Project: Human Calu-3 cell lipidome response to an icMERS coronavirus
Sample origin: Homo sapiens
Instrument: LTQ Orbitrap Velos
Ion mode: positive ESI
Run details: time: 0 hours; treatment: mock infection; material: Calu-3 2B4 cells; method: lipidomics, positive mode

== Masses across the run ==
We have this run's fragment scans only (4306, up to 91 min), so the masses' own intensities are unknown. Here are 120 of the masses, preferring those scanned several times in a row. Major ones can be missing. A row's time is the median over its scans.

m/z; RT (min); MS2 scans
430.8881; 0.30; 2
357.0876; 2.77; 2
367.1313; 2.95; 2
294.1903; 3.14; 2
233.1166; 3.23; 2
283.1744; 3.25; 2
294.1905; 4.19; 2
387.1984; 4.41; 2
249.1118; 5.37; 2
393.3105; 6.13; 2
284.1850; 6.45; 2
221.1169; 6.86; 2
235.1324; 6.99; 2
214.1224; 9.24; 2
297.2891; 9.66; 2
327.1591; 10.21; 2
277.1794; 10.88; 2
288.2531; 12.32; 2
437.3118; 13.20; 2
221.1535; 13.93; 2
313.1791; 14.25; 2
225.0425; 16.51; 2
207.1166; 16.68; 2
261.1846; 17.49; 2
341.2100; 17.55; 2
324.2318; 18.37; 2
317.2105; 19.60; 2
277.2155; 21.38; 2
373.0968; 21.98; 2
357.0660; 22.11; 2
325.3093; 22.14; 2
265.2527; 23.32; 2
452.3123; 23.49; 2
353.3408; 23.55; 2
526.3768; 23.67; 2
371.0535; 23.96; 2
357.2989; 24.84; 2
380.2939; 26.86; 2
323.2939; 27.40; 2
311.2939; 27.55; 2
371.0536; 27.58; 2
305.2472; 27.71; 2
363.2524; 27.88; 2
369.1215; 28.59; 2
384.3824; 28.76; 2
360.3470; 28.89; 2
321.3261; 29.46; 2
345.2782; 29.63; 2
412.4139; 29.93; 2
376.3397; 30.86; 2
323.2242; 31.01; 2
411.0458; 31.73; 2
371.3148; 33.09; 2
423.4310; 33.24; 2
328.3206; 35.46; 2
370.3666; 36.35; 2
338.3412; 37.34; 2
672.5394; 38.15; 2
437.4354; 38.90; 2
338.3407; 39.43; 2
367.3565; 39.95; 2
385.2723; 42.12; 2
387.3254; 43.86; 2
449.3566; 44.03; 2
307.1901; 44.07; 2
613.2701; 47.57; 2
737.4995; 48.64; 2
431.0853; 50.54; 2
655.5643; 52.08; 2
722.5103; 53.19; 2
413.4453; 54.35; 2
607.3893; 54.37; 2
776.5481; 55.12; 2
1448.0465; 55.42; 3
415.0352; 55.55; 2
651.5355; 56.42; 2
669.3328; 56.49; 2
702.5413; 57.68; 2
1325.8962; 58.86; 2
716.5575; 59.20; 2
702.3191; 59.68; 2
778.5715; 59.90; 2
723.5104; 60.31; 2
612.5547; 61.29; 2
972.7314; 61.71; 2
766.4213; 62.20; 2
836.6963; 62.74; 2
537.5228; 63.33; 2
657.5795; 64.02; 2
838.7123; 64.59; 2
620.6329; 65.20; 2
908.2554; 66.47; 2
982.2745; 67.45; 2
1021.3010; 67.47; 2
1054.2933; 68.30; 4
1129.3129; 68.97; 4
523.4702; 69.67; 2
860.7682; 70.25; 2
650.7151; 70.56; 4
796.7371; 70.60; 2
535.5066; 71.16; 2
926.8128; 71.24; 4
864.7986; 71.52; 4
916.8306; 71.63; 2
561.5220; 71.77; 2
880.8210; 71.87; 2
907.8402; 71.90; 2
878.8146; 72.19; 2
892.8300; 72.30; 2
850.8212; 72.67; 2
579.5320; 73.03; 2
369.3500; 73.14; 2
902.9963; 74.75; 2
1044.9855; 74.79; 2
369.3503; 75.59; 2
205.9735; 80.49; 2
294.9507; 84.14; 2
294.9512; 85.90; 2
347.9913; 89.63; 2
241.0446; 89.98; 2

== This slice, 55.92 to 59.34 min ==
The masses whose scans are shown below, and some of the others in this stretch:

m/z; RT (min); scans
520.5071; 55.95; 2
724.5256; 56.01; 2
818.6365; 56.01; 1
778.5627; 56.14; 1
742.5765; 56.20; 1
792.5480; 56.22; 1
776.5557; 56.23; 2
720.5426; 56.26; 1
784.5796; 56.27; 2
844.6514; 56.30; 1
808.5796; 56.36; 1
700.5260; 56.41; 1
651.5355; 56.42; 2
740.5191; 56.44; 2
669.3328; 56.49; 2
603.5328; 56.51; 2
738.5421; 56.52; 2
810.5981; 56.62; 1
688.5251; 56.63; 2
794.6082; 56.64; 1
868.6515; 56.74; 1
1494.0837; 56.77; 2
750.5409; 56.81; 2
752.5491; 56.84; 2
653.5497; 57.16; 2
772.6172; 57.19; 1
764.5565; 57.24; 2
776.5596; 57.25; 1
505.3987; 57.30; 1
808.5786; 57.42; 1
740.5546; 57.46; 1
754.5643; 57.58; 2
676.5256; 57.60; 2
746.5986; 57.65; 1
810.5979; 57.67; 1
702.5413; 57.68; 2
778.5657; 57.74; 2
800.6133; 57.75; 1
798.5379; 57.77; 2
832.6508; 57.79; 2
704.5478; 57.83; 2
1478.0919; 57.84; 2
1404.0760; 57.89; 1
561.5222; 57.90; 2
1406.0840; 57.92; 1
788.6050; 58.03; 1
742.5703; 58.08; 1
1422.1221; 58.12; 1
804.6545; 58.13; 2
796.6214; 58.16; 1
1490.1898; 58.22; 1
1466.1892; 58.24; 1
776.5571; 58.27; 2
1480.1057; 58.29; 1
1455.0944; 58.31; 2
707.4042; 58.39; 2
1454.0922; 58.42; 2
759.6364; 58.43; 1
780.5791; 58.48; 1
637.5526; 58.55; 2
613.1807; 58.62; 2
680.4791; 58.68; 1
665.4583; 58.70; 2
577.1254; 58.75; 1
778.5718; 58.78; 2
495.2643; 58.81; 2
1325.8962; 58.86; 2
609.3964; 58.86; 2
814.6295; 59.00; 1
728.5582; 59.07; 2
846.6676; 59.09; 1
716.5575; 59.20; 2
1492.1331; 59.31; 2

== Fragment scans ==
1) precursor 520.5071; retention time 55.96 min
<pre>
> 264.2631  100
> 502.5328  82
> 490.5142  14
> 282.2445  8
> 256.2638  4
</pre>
Best ion formula, uncertain: C34H66NO2+. This scan alone may not settle the call. Much of the strong signal is not assigned to this ion.

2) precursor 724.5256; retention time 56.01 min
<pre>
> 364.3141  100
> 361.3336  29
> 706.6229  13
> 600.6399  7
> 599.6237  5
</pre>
Best ion formula, uncertain: C41H75NO7P+. This scan alone may not settle the call.

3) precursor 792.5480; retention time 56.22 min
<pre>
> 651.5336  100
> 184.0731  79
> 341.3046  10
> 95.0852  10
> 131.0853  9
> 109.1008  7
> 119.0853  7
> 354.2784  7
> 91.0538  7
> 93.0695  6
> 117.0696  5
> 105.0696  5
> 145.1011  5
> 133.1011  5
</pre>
The ion is C45H79NO8P+. Class: Glycerophospholipids.
Peak formulas, by exact mass:
- 651.5336 C43H71O4+
- 354.2784 C24H36NO+
- 341.3046 C21H41O3+
- 184.0731 C5H15NO4P+
- 145.1011 C11H13+
- 133.1011 C10H13+
- 131.0853 C10H11+
- 119.0853 C9H11+
- 117.0696 C9H9+
- 109.1008 C8H13+
- 105.0696 C8H9+
- 95.0852 C7H11+
- 93.0695 C7H9+
- 91.0538 C7H7+

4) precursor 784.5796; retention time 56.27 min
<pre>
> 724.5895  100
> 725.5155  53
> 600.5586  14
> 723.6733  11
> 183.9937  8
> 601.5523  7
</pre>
Best ion formula, uncertain: C44H83NO8P+. This scan alone may not settle the call.

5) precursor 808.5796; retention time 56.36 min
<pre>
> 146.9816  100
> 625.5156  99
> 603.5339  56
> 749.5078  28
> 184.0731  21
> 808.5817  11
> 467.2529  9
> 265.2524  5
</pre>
Tentatively the lipid PC 36:2 (C44H84NO8P, [M+Na]+). This scan alone may not settle the call.
Peak formulas, by exact mass:
- 808.5817 C44H84NNaO8P+ precursor
- 749.5078 C41H75NaO8P+ (loss of C3H9N)
- 467.2529 C23H41NaO6P+
- 265.2524 C18H33O+
- 146.9816 C2H5NaO4P+

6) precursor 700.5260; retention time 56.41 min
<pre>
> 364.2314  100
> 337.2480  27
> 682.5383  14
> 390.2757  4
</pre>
Best ion formula, uncertain: C39H75NO7P+. This scan alone may not settle the call.

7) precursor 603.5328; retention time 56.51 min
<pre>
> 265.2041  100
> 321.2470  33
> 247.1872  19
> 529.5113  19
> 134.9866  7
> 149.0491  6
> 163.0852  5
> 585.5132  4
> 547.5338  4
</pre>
The ion is C39H71O4+. This scan alone may not settle the call.

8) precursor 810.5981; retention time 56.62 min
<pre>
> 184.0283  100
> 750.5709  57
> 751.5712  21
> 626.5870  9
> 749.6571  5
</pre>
Best ion formula, uncertain: C46H85NO8P+. This scan alone may not settle the call.
Peak formulas, by exact mass:
- 626.5870 C42H76NO2+
- 184.0283 C8H9O3P+•

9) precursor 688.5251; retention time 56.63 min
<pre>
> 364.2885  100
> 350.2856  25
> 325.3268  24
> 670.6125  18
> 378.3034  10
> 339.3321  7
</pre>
The ion is C38H75NO7P+. This scan alone may not settle the call.

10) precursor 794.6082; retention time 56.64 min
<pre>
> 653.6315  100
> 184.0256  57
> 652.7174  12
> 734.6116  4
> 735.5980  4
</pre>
Best ion formula, uncertain: C46H85NO7P+. This scan alone may not settle the call.

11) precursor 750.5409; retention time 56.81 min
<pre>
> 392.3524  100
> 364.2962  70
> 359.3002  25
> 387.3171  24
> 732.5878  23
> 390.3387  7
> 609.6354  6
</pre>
Probably PE 38:4, C43H78NO8P, as [M+H-H2O]+.
Peak formulas, by exact mass:
- 392.3524 C25H46NO2+
- 364.2962 C19H43NO3P+

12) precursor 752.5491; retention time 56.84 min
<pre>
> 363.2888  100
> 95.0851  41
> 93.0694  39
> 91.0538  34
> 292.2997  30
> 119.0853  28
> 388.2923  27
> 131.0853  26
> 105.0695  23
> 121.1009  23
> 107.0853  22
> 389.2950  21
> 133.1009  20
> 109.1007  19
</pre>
Small ions: 133.1009 C10H13+, 131.0853 C10H11+, 121.1009 C9H13+, 119.0853 C9H11+, 109.1007 C8H13+, 107.0853 C8H11+, 105.0695 C8H9+, 95.0851 C7H11+, 93.0694 C7H9+, 91.0538 C7H7+. Possible markers: 91.0538 (benzyl or tropylium).

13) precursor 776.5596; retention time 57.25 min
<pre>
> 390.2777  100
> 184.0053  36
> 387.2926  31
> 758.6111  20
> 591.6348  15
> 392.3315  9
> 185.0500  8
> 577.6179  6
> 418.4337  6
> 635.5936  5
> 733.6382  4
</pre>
Best ion formula, uncertain: C45H79NO7P+. This scan alone may not settle the call.
Peak formulas, by exact mass:
- 392.3315 C28H42N+
- 387.2926 C28H37N+•

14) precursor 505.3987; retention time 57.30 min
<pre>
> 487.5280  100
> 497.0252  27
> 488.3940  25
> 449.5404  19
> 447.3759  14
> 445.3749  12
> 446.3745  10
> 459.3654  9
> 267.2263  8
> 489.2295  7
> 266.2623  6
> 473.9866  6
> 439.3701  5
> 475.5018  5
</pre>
Best ion formula, uncertain: C30H53N2O4+. This scan alone may not settle the call.

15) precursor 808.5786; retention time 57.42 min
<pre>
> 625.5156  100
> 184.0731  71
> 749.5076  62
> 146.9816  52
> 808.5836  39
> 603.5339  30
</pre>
Best ion formula, uncertain: C44H84NNaO8P+. Class: Glycerophospholipids.
Peak formulas, by exact mass:
- 808.5836 C44H84NNaO8P+ precursor
- 749.5076 C41H75NaO8P+ (loss of C3H9N)
- 146.9816 C2H5NaO4P+

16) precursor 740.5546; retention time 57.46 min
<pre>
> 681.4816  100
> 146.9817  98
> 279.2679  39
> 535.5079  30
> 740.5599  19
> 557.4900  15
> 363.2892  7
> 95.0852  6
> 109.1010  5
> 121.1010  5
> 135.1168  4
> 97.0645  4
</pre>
Ion C40H80NNaO7P+, likely [M+Na]+ of C40H80NO7P; structure open. Class: Glycerophospholipids.
Peak formulas, by exact mass:
- 740.5599 C40H80NNaO7P+ precursor
- 681.4816 C37H71NaO7P+ (loss of C3H9N)
- 363.2892 C23H39O3+
- 279.2679 C19H35O+
- 146.9817 C2H5NaO4P+
- 135.1168 C10H15+
- 121.1010 C9H13+
- 109.1010 C8H13+
- 97.0645 C6H9O+
- 95.0852 C7H11+

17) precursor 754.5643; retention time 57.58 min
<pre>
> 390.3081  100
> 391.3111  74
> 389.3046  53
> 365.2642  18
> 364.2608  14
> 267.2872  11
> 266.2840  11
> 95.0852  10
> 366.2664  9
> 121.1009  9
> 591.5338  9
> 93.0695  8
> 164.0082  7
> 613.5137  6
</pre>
Small ions: 121.1009 C9H13+, 95.0852 C7H11+, 93.0695 C7H9+.

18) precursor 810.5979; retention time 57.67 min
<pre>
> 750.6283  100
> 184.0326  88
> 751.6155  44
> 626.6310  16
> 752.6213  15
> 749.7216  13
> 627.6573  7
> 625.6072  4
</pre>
Best ion formula, uncertain: C46H85NO8P+.

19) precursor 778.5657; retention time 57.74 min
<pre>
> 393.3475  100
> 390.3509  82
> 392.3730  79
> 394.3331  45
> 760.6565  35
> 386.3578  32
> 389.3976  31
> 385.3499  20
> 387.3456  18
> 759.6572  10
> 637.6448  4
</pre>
Best ion formula, uncertain: C45H79NO7P+. What was isolated is the M+2 isotope of that ion.

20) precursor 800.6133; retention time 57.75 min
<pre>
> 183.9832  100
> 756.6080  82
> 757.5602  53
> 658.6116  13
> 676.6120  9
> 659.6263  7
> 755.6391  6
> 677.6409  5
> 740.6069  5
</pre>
Best ion formula, uncertain: C45H87NO8P+. This scan alone may not settle the call.

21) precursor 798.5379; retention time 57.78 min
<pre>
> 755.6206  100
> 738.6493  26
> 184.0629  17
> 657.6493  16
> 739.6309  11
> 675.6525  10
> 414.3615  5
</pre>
The ion is C45H78NNaO7P+. This scan alone may not settle the call. Much of the strong signal is not assigned to this ion.

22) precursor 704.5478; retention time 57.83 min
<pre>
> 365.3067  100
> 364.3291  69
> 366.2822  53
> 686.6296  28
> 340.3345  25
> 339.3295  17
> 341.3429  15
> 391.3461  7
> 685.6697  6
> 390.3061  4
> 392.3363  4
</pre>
Best ion formula, uncertain: C39H77NO7P+. What was isolated is the M+2 isotope of that ion.

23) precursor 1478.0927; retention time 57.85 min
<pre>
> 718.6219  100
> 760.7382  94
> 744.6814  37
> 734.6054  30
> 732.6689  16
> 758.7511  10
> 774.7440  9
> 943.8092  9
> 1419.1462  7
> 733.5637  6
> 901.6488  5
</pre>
Best ion formula, uncertain: C82H156N2NaO14P2+. Another ion of the same compound would help confirm this. Much of the strong signal is not assigned to this ion.

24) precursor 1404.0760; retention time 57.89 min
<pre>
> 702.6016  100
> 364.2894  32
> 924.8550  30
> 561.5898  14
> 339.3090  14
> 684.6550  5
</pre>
Best ion formula, uncertain: C78H153N2O14P2+. Another ion of the same compound would help confirm this. Much of the strong signal is not assigned to this ion.

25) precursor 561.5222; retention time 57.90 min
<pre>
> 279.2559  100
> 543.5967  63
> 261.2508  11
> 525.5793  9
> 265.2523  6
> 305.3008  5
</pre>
Best ion formula, uncertain: C37H69O3+. This scan alone may not settle the call. Much of the strong signal is not assigned to this ion.

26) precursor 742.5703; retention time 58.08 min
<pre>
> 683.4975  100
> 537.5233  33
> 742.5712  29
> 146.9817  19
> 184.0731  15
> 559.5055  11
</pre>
Best ion formula, uncertain: C40H82NNaO7P+. Class: Glycerophospholipids.
Peak formulas, by exact mass:
- 742.5712 C40H82NNaO7P+ precursor
- 683.4975 C37H73NaO7P+ (loss of C3H9N)
- 537.5233 C35H69O3+
- 146.9817 C2H5NaO4P+

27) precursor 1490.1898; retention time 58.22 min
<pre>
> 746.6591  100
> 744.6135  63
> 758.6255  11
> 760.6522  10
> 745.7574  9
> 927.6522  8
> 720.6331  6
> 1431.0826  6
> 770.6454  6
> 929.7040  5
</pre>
Best ion formula, uncertain: C82H168N2NaO14P2+. Another ion of the same compound would help confirm this. Much of the strong signal is not assigned to this ion.

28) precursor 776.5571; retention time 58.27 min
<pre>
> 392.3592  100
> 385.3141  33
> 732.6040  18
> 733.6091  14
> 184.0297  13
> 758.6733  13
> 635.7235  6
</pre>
The ion is C45H79NO7P+. This scan alone may not settle the call.

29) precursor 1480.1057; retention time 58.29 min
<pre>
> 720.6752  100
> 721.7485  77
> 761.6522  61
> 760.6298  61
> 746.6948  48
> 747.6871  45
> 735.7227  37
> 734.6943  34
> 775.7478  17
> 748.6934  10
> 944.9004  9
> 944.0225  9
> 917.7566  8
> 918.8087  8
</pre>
Best ion formula, uncertain: C84H157N2O14P2+. Another ion of the same compound would help confirm this. Much of the strong signal is not assigned to this ion.

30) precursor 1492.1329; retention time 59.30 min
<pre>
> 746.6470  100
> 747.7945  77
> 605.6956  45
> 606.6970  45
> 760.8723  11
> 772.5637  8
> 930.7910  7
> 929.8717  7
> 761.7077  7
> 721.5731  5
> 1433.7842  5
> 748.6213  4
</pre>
Best ion formula, uncertain: C82H161N2O16P2+. Another ion of the same compound would help confirm this. Much of the strong signal is not assigned to this ion.

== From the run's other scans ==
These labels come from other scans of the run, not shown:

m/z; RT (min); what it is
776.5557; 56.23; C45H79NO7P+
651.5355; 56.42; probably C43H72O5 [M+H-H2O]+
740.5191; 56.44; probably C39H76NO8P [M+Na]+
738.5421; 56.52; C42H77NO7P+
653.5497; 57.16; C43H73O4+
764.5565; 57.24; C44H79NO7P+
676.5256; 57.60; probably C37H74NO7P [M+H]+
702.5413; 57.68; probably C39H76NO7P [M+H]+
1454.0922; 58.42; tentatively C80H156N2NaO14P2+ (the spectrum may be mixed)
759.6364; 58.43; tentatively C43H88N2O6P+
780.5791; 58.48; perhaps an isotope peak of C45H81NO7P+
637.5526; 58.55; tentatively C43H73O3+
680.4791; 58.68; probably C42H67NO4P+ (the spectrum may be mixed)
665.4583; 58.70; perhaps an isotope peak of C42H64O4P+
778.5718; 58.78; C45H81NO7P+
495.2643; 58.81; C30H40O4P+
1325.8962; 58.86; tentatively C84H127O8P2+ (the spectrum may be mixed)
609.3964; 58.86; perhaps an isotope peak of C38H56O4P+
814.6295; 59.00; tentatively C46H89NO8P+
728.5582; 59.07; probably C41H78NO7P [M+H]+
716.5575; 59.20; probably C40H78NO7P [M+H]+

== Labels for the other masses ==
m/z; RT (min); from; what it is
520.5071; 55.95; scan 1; tentatively C34H66NO2+ (the spectrum may be mixed)
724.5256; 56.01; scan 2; tentatively C41H75NO7P+
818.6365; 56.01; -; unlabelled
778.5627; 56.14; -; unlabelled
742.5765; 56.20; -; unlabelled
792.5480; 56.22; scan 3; C45H79NO8P+
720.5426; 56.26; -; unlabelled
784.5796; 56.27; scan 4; tentatively C44H83NO8P+
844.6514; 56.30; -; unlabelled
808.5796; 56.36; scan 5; tentatively PC 36:2, C44H84NO8P [M+Na]+
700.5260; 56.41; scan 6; tentatively C39H75NO7P+
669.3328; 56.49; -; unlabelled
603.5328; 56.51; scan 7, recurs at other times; probably C39H71O4+ (perhaps background, or a peak's tail)
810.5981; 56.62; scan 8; tentatively C46H85NO8P+
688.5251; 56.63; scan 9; probably C38H75NO7P+
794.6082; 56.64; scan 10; tentatively C46H85NO7P+
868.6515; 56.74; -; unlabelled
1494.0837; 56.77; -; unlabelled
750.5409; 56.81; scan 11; likely PE 38:4, C43H78NO8P [M+H-H2O]+
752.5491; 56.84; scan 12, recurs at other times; unlabelled (perhaps background, or a peak's tail)
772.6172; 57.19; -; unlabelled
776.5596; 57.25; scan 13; tentatively C45H79NO7P+
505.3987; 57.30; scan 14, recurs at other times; tentatively C30H53N2O4+ (perhaps background, or a peak's tail)
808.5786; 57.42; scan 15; tentatively C44H84NNaO8P+
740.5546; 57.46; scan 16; probably C40H80NO7P [M+Na]+
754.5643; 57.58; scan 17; unlabelled
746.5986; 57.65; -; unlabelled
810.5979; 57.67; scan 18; tentatively C46H85NO8P+
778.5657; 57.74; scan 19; perhaps an isotope peak of C45H79NO7P+
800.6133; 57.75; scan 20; tentatively C45H87NO8P+
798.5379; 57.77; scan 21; probably C45H78NNaO7P+ (the spectrum may be mixed)
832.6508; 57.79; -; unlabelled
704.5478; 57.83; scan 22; perhaps an isotope peak of C39H77NO7P+
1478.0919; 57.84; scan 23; tentatively C82H156N2NaO14P2+ (the spectrum may be mixed)
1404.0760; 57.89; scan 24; tentatively C78H153N2O14P2+ (the spectrum may be mixed)
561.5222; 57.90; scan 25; tentatively C37H69O3+ (the spectrum may be mixed)
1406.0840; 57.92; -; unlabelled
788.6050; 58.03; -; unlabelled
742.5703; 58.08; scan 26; tentatively C40H82NNaO7P+
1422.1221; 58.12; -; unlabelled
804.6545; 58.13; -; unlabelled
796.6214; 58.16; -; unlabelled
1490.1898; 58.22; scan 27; tentatively C82H168N2NaO14P2+ (the spectrum may be mixed)
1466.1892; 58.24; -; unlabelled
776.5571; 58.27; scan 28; probably C45H79NO7P+
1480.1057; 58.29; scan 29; tentatively C84H157N2O14P2+ (the spectrum may be mixed)
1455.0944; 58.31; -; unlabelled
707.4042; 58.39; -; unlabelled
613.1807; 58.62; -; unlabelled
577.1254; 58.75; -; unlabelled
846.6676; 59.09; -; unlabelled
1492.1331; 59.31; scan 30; tentatively C82H161N2O16P2+ (the spectrum may be mixed)